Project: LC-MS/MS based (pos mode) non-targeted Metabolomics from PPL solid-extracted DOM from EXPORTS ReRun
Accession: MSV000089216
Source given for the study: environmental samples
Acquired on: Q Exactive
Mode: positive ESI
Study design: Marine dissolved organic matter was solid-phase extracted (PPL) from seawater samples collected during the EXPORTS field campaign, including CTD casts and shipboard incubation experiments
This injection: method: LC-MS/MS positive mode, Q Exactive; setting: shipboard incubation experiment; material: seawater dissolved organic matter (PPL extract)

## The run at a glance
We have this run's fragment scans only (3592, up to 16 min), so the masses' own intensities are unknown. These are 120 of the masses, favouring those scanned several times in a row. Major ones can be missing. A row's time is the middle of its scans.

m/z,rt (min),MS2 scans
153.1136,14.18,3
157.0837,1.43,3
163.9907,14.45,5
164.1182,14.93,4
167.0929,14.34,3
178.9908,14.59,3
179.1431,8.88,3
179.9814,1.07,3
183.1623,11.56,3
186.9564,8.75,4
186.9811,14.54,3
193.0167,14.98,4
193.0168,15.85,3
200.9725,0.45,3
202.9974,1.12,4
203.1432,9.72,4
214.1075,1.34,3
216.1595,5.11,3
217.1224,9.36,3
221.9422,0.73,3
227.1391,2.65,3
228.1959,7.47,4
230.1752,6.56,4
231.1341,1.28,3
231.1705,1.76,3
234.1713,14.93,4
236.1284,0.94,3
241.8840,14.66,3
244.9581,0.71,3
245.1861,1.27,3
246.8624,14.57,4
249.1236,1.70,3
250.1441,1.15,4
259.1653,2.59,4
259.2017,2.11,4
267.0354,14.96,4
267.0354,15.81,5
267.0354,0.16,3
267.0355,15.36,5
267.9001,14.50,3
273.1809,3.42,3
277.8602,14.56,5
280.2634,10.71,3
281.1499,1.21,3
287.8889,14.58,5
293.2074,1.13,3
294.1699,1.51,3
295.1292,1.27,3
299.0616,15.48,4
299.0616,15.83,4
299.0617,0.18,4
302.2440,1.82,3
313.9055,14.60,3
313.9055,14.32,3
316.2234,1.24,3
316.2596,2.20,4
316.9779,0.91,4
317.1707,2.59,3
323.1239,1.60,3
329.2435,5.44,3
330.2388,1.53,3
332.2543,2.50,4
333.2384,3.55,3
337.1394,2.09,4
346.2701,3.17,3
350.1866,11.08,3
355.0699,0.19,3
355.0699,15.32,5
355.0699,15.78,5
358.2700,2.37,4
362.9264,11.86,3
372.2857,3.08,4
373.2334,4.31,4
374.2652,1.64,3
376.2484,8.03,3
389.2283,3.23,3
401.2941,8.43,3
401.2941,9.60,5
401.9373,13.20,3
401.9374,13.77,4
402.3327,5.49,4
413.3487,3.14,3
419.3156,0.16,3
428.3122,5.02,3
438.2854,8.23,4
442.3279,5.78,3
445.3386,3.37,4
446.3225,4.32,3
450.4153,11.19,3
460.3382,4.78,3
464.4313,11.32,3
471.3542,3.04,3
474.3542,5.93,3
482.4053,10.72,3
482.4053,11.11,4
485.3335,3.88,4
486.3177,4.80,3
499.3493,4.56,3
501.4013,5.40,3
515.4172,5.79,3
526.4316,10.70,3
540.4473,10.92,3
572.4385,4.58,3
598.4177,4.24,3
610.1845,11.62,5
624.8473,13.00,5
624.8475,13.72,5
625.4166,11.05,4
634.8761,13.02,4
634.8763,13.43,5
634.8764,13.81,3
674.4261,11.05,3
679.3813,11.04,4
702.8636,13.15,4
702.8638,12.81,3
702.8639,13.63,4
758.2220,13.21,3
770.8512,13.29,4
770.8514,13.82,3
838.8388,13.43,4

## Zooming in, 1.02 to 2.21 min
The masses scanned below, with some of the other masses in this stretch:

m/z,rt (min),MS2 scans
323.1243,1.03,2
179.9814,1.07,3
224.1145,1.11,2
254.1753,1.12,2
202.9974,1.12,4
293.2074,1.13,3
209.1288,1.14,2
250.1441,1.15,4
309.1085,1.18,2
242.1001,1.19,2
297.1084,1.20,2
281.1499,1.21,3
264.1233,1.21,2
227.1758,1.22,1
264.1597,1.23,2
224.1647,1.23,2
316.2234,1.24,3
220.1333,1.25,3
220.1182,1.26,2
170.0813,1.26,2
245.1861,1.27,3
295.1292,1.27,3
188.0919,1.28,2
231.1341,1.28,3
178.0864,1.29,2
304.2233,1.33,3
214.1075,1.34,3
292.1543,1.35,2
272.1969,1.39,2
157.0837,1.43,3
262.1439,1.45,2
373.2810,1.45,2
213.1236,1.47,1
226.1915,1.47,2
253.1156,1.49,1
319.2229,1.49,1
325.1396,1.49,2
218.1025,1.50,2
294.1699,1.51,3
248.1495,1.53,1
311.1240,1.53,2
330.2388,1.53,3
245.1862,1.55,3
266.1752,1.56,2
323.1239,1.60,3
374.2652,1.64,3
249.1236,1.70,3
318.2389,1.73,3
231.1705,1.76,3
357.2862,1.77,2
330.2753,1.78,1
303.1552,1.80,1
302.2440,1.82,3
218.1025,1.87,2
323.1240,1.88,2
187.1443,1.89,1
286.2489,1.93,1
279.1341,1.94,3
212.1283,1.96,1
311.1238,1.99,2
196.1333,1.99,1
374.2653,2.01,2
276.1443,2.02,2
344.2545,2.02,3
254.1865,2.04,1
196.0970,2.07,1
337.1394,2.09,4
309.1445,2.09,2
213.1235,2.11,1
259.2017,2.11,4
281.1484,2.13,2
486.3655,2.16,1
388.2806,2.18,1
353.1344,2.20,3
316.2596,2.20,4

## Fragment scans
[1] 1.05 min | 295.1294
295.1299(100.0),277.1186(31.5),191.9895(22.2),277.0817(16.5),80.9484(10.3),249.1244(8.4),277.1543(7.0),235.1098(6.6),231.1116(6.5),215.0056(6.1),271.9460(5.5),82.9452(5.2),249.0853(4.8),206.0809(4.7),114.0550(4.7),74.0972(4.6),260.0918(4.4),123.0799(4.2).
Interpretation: Tentative composition C14H19N2O5+.

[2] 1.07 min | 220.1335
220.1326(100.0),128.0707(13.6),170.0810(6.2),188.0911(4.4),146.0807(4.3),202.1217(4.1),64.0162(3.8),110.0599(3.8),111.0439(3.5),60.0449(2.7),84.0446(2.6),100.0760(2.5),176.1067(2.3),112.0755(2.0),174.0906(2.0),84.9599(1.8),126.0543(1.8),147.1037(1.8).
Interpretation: Likely formula C13H17NO2 ([M+H]+, ion C13H18NO2+). Estimated probability 0.76.
Peak assignments:
220.1326 precursor
176.1067 C11H14NO+
147.1037 C10H13N+•
128.0707 C6H10NO2+
112.0755 C6H10NO+
111.0439 C6H7O2+
110.0599 C6H8NO+
100.0760 C5H10NO+
84.0446 C4H6NO+
60.0449 C2H6NO+

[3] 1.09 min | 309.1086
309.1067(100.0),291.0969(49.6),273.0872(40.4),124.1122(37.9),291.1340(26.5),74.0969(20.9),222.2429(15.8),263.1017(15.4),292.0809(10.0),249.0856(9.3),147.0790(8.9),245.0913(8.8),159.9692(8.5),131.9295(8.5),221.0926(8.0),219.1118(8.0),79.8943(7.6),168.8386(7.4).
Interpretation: Neutral losses: 2 H2O to 273.0872. Low-mass fragments fit 124.1122 C8H14N+, 74.0969 C4H12N+. No formula scored well. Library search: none.

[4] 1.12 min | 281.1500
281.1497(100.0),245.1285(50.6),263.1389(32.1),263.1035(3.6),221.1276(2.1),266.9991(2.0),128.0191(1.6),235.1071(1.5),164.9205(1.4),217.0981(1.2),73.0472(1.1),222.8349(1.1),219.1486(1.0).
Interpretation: Ion formula C14H21N2O4+; adduct and structure open. This scan alone may not settle the call. Estimated probability 0.98.
Peak assignments:
281.1497 precursor
263.1389 C14H19N2O3+
245.1285 C14H17N2O2+

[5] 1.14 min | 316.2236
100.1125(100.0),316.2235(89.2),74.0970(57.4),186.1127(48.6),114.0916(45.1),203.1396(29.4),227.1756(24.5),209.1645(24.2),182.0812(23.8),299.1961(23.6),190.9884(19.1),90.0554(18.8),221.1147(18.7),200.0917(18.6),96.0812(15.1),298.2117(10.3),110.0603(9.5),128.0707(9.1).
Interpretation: Likely formula C15H29N3O4 ([M+H]+, ion C15H30N3O4+). Estimated probability 0.83. Class: Carboxylic acids and derivatives.
Peak assignments:
316.2235 precursor
227.1756 C12H23N2O2+
209.1645 C12H21N2O+
203.1396 C9H19N2O3+
200.0917 C9H14NO4+
186.1127 C9H16NO3+
128.0707 C6H10NO2+
114.0916 C6H12NO+
110.0603 C6H8NO+
100.1125 C6H14N+
96.0812 C6H10N+
90.0554 C3H8NO2+
74.0970 C4H12N+

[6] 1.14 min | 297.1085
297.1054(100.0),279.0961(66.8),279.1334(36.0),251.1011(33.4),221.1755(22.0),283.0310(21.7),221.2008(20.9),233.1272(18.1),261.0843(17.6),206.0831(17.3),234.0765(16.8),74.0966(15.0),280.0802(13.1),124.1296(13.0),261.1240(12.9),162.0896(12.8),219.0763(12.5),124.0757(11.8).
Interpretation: Ion formula C13H17N2O6+; adduct and structure open. This scan alone may not settle the call.

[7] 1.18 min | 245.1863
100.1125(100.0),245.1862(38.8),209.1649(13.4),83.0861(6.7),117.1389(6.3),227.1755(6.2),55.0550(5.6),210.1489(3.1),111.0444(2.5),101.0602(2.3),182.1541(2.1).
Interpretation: Likely formula C12H24N2O3 ([M+H]+, ion C12H25N2O3+). Estimated probability 0.99.
Ranked candidates for C12H24N2O3 [M+H]+:
6-(6-aminohexylamino)-6-oxohexanoic acid, NCCCCCCNC(=O)CCCCC(=O)O (in silico), p=22%
none of these, p=78%
Peak assignments:
245.1862 precursor
227.1755 C12H23N2O2+
209.1649 C12H21N2O+
117.1389 C6H17N2+
100.1125 C6H14N+
83.0861 C6H11+
55.0550 C4H7+

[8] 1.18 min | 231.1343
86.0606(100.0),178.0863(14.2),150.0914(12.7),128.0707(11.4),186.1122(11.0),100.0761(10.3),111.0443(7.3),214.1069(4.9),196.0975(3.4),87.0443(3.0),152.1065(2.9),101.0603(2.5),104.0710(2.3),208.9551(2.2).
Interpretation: Ion formula C10H19N2O4+; adduct and structure open. Estimated probability 1.00. Class: Carboxylic acids and derivatives.
Peak assignments:
186.1122 C9H16NO3+
178.0863 C10H12NO2+
150.0914 C9H12NO+
128.0707 C6H10NO2+
111.0443 C6H7O2+
100.0761 C5H10NO+
86.0606 C4H8NO+

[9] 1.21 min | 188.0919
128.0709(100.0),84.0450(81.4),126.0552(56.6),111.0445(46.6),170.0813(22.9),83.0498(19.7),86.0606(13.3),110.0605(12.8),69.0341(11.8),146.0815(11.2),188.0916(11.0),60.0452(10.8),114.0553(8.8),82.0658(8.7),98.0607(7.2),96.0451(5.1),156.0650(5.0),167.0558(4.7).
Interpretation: Ion formula C8H14NO4+; adduct and structure open. Estimated probability 1.00. Class: Organooxygen compounds. Possibly formed in the source.
Peak assignments:
188.0916 precursor
170.0813 C8H12NO3+
156.0650 C7H10NO3+
146.0815 C6H12NO3+
128.0709 C6H10NO2+
126.0552 C6H8NO2+
114.0553 C5H8NO2+
111.0445 C6H7O2+
110.0605 C6H8NO+
98.0607 C5H8NO+
96.0451 C5H6NO+
86.0606 C4H8NO+
84.0450 C4H6NO+
83.0498 C5H7O+
82.0658 C5H8N+
69.0341 C4H5O+
60.0452 C2H6NO+

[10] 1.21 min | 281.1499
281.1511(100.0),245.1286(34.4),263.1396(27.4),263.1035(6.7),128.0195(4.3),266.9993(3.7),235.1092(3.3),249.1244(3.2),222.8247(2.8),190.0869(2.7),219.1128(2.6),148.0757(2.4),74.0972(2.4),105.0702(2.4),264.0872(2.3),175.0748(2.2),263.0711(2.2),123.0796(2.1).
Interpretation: Ion formula C14H21N2O4+; adduct and structure open. Estimated probability 0.99.
Ranked candidates for C14H20N2O4 [M+H]+:
NCCCC(NC(Cc1ccccc1)C(=O)O)C(=O)O, p=15%
2,5-bis(propylamino)terephthalic acid, CCCNc1cc(C(=O)O)c(NCCC)cc1C(=O)O, p=9%
none of these, p=76%
Peak assignments:
281.1511 precursor
263.1396 C14H19N2O3+
249.1244 C13H17N2O3+
245.1286 C14H17N2O2+
235.1092 C12H15N2O3+
219.1128 C12H15N2O2+
190.0869 C11H12NO2+
175.0748 C11H11O2+
148.0757 C9H10NO+
105.0702 C8H9+
74.0972 C4H12N+

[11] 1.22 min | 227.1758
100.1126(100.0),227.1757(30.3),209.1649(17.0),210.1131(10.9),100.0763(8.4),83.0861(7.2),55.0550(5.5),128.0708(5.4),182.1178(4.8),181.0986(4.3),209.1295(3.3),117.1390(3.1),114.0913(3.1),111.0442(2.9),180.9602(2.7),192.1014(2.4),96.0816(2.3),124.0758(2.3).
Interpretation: Ion formula C12H23N2O2+; adduct and structure open. Estimated probability 0.99.
Peak assignments:
227.1757 precursor
209.1649 C12H21N2O+
182.1178 C10H16NO2+
128.0708 C6H10NO2+
100.1126 C6H14N+
100.0763 C5H10NO+
83.0861 C6H11+
55.0550 C4H7+

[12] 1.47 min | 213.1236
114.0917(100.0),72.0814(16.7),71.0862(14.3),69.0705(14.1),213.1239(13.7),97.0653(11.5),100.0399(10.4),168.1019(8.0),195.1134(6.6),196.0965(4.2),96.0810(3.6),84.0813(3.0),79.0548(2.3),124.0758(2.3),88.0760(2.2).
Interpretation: Ion formula C10H17N2O3+; adduct and structure open. Estimated probability 1.00.
Peak assignments:
213.1239 precursor
196.0965 C10H14NO3+
195.1134 C10H15N2O2+
168.1019 C9H14NO2+
114.0917 C6H12NO+
100.0399 C4H6NO2+
97.0653 C6H9O+
72.0814 C4H10N+
71.0862 C5H11+
69.0705 C5H9+

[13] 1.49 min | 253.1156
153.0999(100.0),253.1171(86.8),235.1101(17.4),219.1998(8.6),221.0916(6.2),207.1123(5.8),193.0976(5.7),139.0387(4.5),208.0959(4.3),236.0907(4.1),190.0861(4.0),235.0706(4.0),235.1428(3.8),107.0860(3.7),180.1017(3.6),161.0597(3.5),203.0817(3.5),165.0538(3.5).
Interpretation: Ion formula C10H18N2NaO4+; adduct and structure open. This ion alone may not settle the call. Estimated probability 0.96.
Peak assignments:
253.1171 precursor
236.0907 C10H15NNaO4+
208.0959 C9H15NNaO3+
193.0976 C10H13N2O2+
153.0999 C6H14N2NaO+
139.0387 C7H7O3+

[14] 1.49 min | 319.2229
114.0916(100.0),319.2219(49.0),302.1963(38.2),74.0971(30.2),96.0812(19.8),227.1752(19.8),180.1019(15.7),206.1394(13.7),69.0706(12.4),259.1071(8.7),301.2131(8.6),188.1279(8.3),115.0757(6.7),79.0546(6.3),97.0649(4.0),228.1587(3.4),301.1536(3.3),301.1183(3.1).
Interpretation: Likely formula C15H30N2O5 ([M+H]+, ion C15H31N2O5+). Estimated probability 0.99. Class: Fatty Acyls.
Ranked candidates for C15H30N2O5 [M+H]+:
NCCCCCC(=O)NCCCCCC(=O)OCC(O)CO (in silico), p=21%
none of these, p=79%
Peak assignments:
319.2219 precursor
302.1963 C15H28NO5+
301.2131 C15H29N2O4+
227.1752 C12H23N2O2+
206.1394 C9H20NO4+
188.1279 C9H18NO3+
115.0757 C6H11O2+
114.0916 C6H12NO+
96.0812 C6H10N+
79.0546 C6H7+
74.0971 C4H12N+
69.0706 C5H9+

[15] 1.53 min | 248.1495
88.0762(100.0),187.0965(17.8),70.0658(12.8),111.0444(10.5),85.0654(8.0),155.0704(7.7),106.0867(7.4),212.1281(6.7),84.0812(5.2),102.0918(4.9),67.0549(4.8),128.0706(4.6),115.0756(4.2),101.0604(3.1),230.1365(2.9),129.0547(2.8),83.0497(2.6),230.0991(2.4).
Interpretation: Likely formula C11H21NO5 ([M+H]+, ion C11H22NO5+). Estimated probability 0.96.
Ranked candidates for C11H21NO5 [M+H]+:
O=C(O)CCCCCC(=O)OCCNCCO (in silico), p=22%
none of these, p=78%
Peak assignments:
212.1281 C11H18NO3+
187.0965 C9H15O4+
155.0704 C8H11O3+
128.0706 C6H10NO2+
115.0756 C6H11O2+
111.0444 C6H7O2+
106.0867 C4H12NO2+
102.0918 C5H12NO+
88.0762 C4H10NO+
85.0654 C5H9O+
84.0812 C5H10N+
70.0658 C4H8N+
67.0549 C5H7+

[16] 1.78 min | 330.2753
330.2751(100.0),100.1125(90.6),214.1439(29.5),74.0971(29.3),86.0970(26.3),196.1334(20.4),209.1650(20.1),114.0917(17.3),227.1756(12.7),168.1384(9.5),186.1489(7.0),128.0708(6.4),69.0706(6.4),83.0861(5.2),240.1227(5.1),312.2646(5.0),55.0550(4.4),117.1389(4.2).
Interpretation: Likely formula C17H35N3O3 ([M+H]+, ion C17H36N3O3+). Estimated probability 0.86.
Peak assignments:
330.2751 precursor
312.2646 C17H34N3O2+
227.1756 C12H23N2O2+
214.1439 C11H20NO3+
186.1489 C10H20NO2+
168.1384 C10H18NO+
128.0708 C6H10NO2+
117.1389 C6H17N2+
114.0917 C6H12NO+
100.1125 C6H14N+
86.0970 C5H12N+
83.0861 C6H11+
74.0971 C4H12N+
69.0706 C5H9+
55.0550 C4H7+

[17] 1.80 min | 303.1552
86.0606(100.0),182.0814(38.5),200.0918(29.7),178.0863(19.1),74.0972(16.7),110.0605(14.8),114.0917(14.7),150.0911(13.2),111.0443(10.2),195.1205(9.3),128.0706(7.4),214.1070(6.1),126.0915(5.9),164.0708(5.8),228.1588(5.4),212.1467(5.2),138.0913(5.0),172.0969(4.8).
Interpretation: Likely formula C13H22N2O6 ([M+H]+, ion C13H23N2O6+). Estimated probability 0.93. Class: Carboxylic acids and derivatives.
Ranked candidates for C13H22N2O6 [M+H]+:
CC(NC(=O)CCCCC(=O)NCCCC(=O)O)C(=O)O (in silico), p=16%
none of these, p=84%
Peak assignments:
214.1070 C10H16NO4+
200.0918 C9H14NO4+
182.0814 C9H12NO3+
178.0863 C10H12NO2+
172.0969 C8H14NO3+
164.0708 C9H10NO2+
150.0911 C9H12NO+
138.0913 C8H12NO+
128.0706 C6H10NO2+
126.0915 C7H12NO+
114.0917 C6H12NO+
111.0443 C6H7O2+
110.0605 C6H8NO+
86.0606 C4H8NO+
74.0972 C4H12N+

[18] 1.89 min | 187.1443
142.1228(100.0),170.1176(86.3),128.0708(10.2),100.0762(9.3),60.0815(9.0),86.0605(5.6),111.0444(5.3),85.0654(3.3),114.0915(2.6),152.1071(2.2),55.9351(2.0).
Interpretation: Ion formula C9H19N2O2+; adduct and structure open. Estimated probability 1.00. Class: Fatty Acyls.
Peak assignments:
170.1176 C9H16NO2+
142.1228 C8H16NO+
128.0708 C6H10NO2+
100.0762 C5H10NO+
86.0605 C4H8NO+
60.0815 C3H10N+

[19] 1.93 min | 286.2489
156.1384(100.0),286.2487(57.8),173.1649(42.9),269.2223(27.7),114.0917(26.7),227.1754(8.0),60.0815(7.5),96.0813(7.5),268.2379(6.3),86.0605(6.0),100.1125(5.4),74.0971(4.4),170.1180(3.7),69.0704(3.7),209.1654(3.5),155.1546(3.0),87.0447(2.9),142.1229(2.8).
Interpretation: Likely formula C15H31N3O2 ([M+H]+, ion C15H32N3O2+). Estimated probability 0.99.
Peak assignments:
286.2487 precursor
269.2223 C15H29N2O2+
227.1754 C12H23N2O2+
173.1649 C9H21N2O+
156.1384 C9H18NO+
114.0917 C6H12NO+
100.1125 C6H14N+
96.0813 C6H10N+
86.0605 C4H8NO+
74.0971 C4H12N+
60.0815 C3H10N+

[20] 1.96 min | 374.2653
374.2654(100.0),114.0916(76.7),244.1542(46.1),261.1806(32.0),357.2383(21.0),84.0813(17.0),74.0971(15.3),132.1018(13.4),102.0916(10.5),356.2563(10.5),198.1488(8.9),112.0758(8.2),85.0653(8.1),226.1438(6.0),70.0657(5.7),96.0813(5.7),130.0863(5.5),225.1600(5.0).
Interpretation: Likely formula C18H35N3O5 ([M+H]+, ion C18H36N3O5+). Estimated probability 0.96.
Peak assignments:
374.2654 precursor
357.2383 C18H33N2O5+
356.2563 C18H34N3O4+
261.1806 C12H25N2O4+
244.1542 C12H22NO4+
226.1438 C12H20NO3+
225.1600 C12H21N2O2+
198.1488 C11H20NO2+
132.1018 C6H14NO2+
130.0863 C6H12NO2+
114.0916 C6H12NO+
112.0758 C6H10NO+
102.0916 C5H12NO+
96.0813 C6H10N+
85.0653 C5H9O+
84.0813 C5H10N+
74.0971 C4H12N+
70.0657 C4H8N+

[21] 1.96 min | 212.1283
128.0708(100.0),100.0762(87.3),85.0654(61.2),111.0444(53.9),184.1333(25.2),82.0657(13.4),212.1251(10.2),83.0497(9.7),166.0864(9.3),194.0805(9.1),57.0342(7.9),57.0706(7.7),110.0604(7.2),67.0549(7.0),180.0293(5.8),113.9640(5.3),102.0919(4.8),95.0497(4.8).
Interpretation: Level 3: related to the [M+H-H2O]+ ion of Alaremycin 2, CC(=O)NC(C)C(=O)CCC(=O)O, with +C3H6 (+42.0470 Da). Ion formula C11H18NO3+. The link is tentative.
Peak assignments:
184.1333 C10H18NO2+
128.0708 C6H10NO2+
111.0444 C6H7O2+
110.0604 C6H8NO+
102.0919 C5H12NO+
100.0762 C5H10NO+
85.0654 C5H9O+
83.0497 C5H7O+
82.0657 C5H8N+
67.0549 C5H7+
57.0706 C4H9+

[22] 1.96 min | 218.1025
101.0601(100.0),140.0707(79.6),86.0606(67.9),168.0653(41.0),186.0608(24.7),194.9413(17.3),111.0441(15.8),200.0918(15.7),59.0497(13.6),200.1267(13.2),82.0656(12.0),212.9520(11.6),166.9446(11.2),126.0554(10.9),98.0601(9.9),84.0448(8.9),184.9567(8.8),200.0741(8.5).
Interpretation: Likely formula C9H15NO5 ([M+H]+, ion C9H16NO5+). Estimated probability 0.95. Class: Carboxylic acids and derivatives.
Ranked candidates for C9H15NO5 [M+H]+:
4-[(4-methoxy-4-oxobutyl)amino]-4-oxobutanoic acid, COC(=O)CCCNC(=O)CCC(=O)O, p=14%
none of these, p=86%
Peak assignments:
200.0918 C9H14NO4+
168.0653 C8H10NO3+
140.0707 C7H10NO2+
126.0554 C6H8NO2+
111.0441 C6H7O2+
101.0601 C5H9O2+
98.0601 C5H8NO+
86.0606 C4H8NO+
84.0448 C4H6NO+
82.0656 C5H8N+
59.0497 C3H7O+

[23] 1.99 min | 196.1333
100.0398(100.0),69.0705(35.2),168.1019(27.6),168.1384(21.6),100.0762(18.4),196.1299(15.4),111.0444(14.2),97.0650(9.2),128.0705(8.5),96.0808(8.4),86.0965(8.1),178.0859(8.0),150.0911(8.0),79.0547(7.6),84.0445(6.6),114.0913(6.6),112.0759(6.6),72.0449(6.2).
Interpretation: Ion formula C11H18NO2+; adduct and structure open. Possibly formed in the source. Estimated probability 1.00.
Peak assignments:
168.1384 C10H18NO+
168.1019 C9H14NO2+
150.0911 C9H12NO+
128.0705 C6H10NO2+
114.0913 C6H12NO+
112.0759 C6H10NO+
111.0444 C6H7O2+
100.0762 C5H10NO+
100.0398 C4H6NO2+
97.0650 C6H9O+
96.0808 C6H10N+
86.0965 C5H12N+
84.0445 C4H6NO+
79.0547 C6H7+
72.0449 C3H6NO+
69.0705 C5H9+

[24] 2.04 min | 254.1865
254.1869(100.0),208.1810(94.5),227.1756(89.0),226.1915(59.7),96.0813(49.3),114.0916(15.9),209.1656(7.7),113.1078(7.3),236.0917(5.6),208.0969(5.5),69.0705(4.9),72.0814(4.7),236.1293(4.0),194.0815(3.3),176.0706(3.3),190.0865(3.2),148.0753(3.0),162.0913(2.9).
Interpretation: Ion formula C13H24N3O2+; adduct and structure open. Estimated probability 0.95.
Peak assignments:
254.1869 precursor
227.1756 C12H23N2O2+
226.1915 C12H24N3O+
209.1656 C12H21N2O+
208.1810 C12H22N3+
114.0916 C6H12NO+
113.1078 C6H13N2+
96.0813 C6H10N+
72.0814 C4H10N+
69.0705 C5H9+

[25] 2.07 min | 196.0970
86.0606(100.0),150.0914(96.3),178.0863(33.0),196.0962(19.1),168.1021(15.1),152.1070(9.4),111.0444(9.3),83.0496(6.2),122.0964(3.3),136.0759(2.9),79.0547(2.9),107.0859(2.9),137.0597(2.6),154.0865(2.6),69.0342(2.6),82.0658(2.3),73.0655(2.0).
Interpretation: Ion formula C10H14NO3+; adduct and structure open. Estimated probability 1.00.
Peak assignments:
196.0962 precursor
178.0863 C10H12NO2+
168.1021 C9H14NO2+
152.1070 C9H14NO+
150.0914 C9H12NO+
111.0444 C6H7O2+
86.0606 C4H8NO+
83.0496 C5H7O+

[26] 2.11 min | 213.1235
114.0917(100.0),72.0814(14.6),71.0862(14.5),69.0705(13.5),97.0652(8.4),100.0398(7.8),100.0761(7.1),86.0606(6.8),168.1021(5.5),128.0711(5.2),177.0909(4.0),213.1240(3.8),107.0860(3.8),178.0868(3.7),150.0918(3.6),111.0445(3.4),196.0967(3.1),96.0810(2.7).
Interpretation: Ion formula C10H17N2O3+; adduct and structure open. Estimated probability 1.00.
Peak assignments:
213.1240 precursor
168.1021 C9H14NO2+
128.0711 C6H10NO2+
114.0917 C6H12NO+
100.0761 C5H10NO+
100.0398 C4H6NO2+
97.0652 C6H9O+
86.0606 C4H8NO+
72.0814 C4H10N+
71.0862 C5H11+
69.0705 C5H9+

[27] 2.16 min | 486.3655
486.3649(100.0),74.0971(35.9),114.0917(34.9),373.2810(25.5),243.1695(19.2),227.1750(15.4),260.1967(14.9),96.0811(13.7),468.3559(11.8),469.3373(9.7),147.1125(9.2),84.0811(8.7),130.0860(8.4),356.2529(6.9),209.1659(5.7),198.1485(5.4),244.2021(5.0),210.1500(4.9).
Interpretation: Likely formula C24H47N5O5 ([M+H]+, ion C24H48N5O5+). Estimated probability 0.98. Class: Carboxylic acids and derivatives.
Peak assignments:
486.3649 precursor
468.3559 C24H46N5O4+
373.2810 C18H37N4O4+
260.1967 C12H26N3O3+
244.2021 C12H26N3O2+
210.1500 C12H20NO2+
209.1659 C12H21N2O+
198.1485 C11H20NO2+
147.1125 C6H15N2O2+
130.0860 C6H12NO2+
114.0917 C6H12NO+
96.0811 C6H10N+
84.0811 C5H10N+
74.0971 C4H12N+

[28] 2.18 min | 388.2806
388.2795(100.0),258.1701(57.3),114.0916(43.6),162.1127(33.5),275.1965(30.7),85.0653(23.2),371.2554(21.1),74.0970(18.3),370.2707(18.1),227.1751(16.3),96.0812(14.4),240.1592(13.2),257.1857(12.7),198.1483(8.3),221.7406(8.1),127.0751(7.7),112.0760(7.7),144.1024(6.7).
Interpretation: Likely formula C19H37N3O5 ([M+H]+, ion C19H38N3O5+). Estimated probability 0.97.
Peak assignments:
388.2795 precursor
371.2554 C19H35N2O5+
370.2707 C19H36N3O4+
275.1965 C13H27N2O4+
258.1701 C13H24NO4+
257.1857 C13H25N2O3+
240.1592 C13H22NO3+
227.1751 C12H23N2O2+
162.1127 C7H16NO3+
144.1024 C7H14NO2+
127.0751 C7H11O2+
114.0916 C6H12NO+
112.0760 C6H10NO+
96.0812 C6H10N+
85.0653 C5H9O+
74.0970 C4H12N+

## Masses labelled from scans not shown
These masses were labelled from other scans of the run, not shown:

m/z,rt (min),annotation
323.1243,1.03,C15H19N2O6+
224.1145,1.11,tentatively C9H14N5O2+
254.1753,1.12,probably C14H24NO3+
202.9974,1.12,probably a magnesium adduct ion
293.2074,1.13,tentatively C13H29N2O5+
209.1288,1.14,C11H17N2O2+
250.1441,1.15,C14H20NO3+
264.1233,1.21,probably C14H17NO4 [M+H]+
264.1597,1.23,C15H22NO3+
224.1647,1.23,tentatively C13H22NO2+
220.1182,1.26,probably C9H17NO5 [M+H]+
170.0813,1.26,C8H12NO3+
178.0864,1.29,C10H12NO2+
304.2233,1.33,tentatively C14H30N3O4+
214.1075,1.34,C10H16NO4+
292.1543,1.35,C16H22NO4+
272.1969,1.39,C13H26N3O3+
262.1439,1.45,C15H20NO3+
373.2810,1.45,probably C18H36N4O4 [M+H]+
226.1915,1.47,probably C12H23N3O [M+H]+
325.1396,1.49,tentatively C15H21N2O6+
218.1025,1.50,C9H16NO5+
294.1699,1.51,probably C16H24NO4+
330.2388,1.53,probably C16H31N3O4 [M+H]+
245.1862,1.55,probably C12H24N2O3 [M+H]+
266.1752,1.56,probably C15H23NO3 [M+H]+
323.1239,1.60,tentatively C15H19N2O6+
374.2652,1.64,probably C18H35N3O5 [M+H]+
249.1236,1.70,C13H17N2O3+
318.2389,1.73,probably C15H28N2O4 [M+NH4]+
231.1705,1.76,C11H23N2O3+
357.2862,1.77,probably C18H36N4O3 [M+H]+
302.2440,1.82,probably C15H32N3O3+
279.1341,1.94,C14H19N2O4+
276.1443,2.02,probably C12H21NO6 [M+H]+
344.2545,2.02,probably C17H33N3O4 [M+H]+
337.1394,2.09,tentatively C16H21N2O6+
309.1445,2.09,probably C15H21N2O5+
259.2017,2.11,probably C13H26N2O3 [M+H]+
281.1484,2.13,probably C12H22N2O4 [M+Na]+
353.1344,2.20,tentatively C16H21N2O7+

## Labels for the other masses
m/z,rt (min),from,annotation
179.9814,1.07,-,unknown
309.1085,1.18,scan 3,unknown
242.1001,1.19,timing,probably [M+Na]+ of the molecule that gives 220.1182 (C9H17NO5)
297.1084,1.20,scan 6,probably C13H17N2O6+
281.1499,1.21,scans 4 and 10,probably C14H21N2O4+
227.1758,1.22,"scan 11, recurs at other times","C12H23N2O2+ (perhaps background, or a peak's tail)"
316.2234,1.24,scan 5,probably C15H29N3O4 [M+H]+
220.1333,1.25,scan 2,probably C13H17NO2 [M+H]+
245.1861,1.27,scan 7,probably C12H24N2O3 [M+H]+
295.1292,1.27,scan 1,tentatively C14H19N2O5+
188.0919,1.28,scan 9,C8H14NO4+
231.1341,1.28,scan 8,C10H19N2O4+
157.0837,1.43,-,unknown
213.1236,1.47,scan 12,C10H17N2O3+
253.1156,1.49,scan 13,probably C10H18N2NaO4+
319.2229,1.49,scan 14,probably C15H30N2O5 [M+H]+
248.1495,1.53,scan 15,probably C11H21NO5 [M+H]+
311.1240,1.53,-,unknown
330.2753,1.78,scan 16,probably C17H35N3O3 [M+H]+
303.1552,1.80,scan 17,probably C13H22N2O6 [M+H]+
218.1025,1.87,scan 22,probably C9H15NO5 [M+H]+
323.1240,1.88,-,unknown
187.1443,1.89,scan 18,C9H19N2O2+
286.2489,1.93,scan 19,probably C15H31N3O2 [M+H]+
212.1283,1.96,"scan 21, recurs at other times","C11H18NO3+ (perhaps background, or a peak's tail)"
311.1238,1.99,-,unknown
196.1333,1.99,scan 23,C11H18NO2+
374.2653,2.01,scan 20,probably C18H35N3O5 [M+H]+
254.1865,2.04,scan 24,C13H24N3O2+
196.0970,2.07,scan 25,C10H14NO3+
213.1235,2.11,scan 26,C10H17N2O3+
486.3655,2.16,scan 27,probably C24H47N5O5 [M+H]+
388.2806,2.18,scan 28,probably C19H37N3O5 [M+H]+
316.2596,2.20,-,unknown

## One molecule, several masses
- At 1.26 min, 2 masses probably come from one molecule, C9H17NO5: 220.1182 [M+H]+ and 242.1001 [M+Na]+.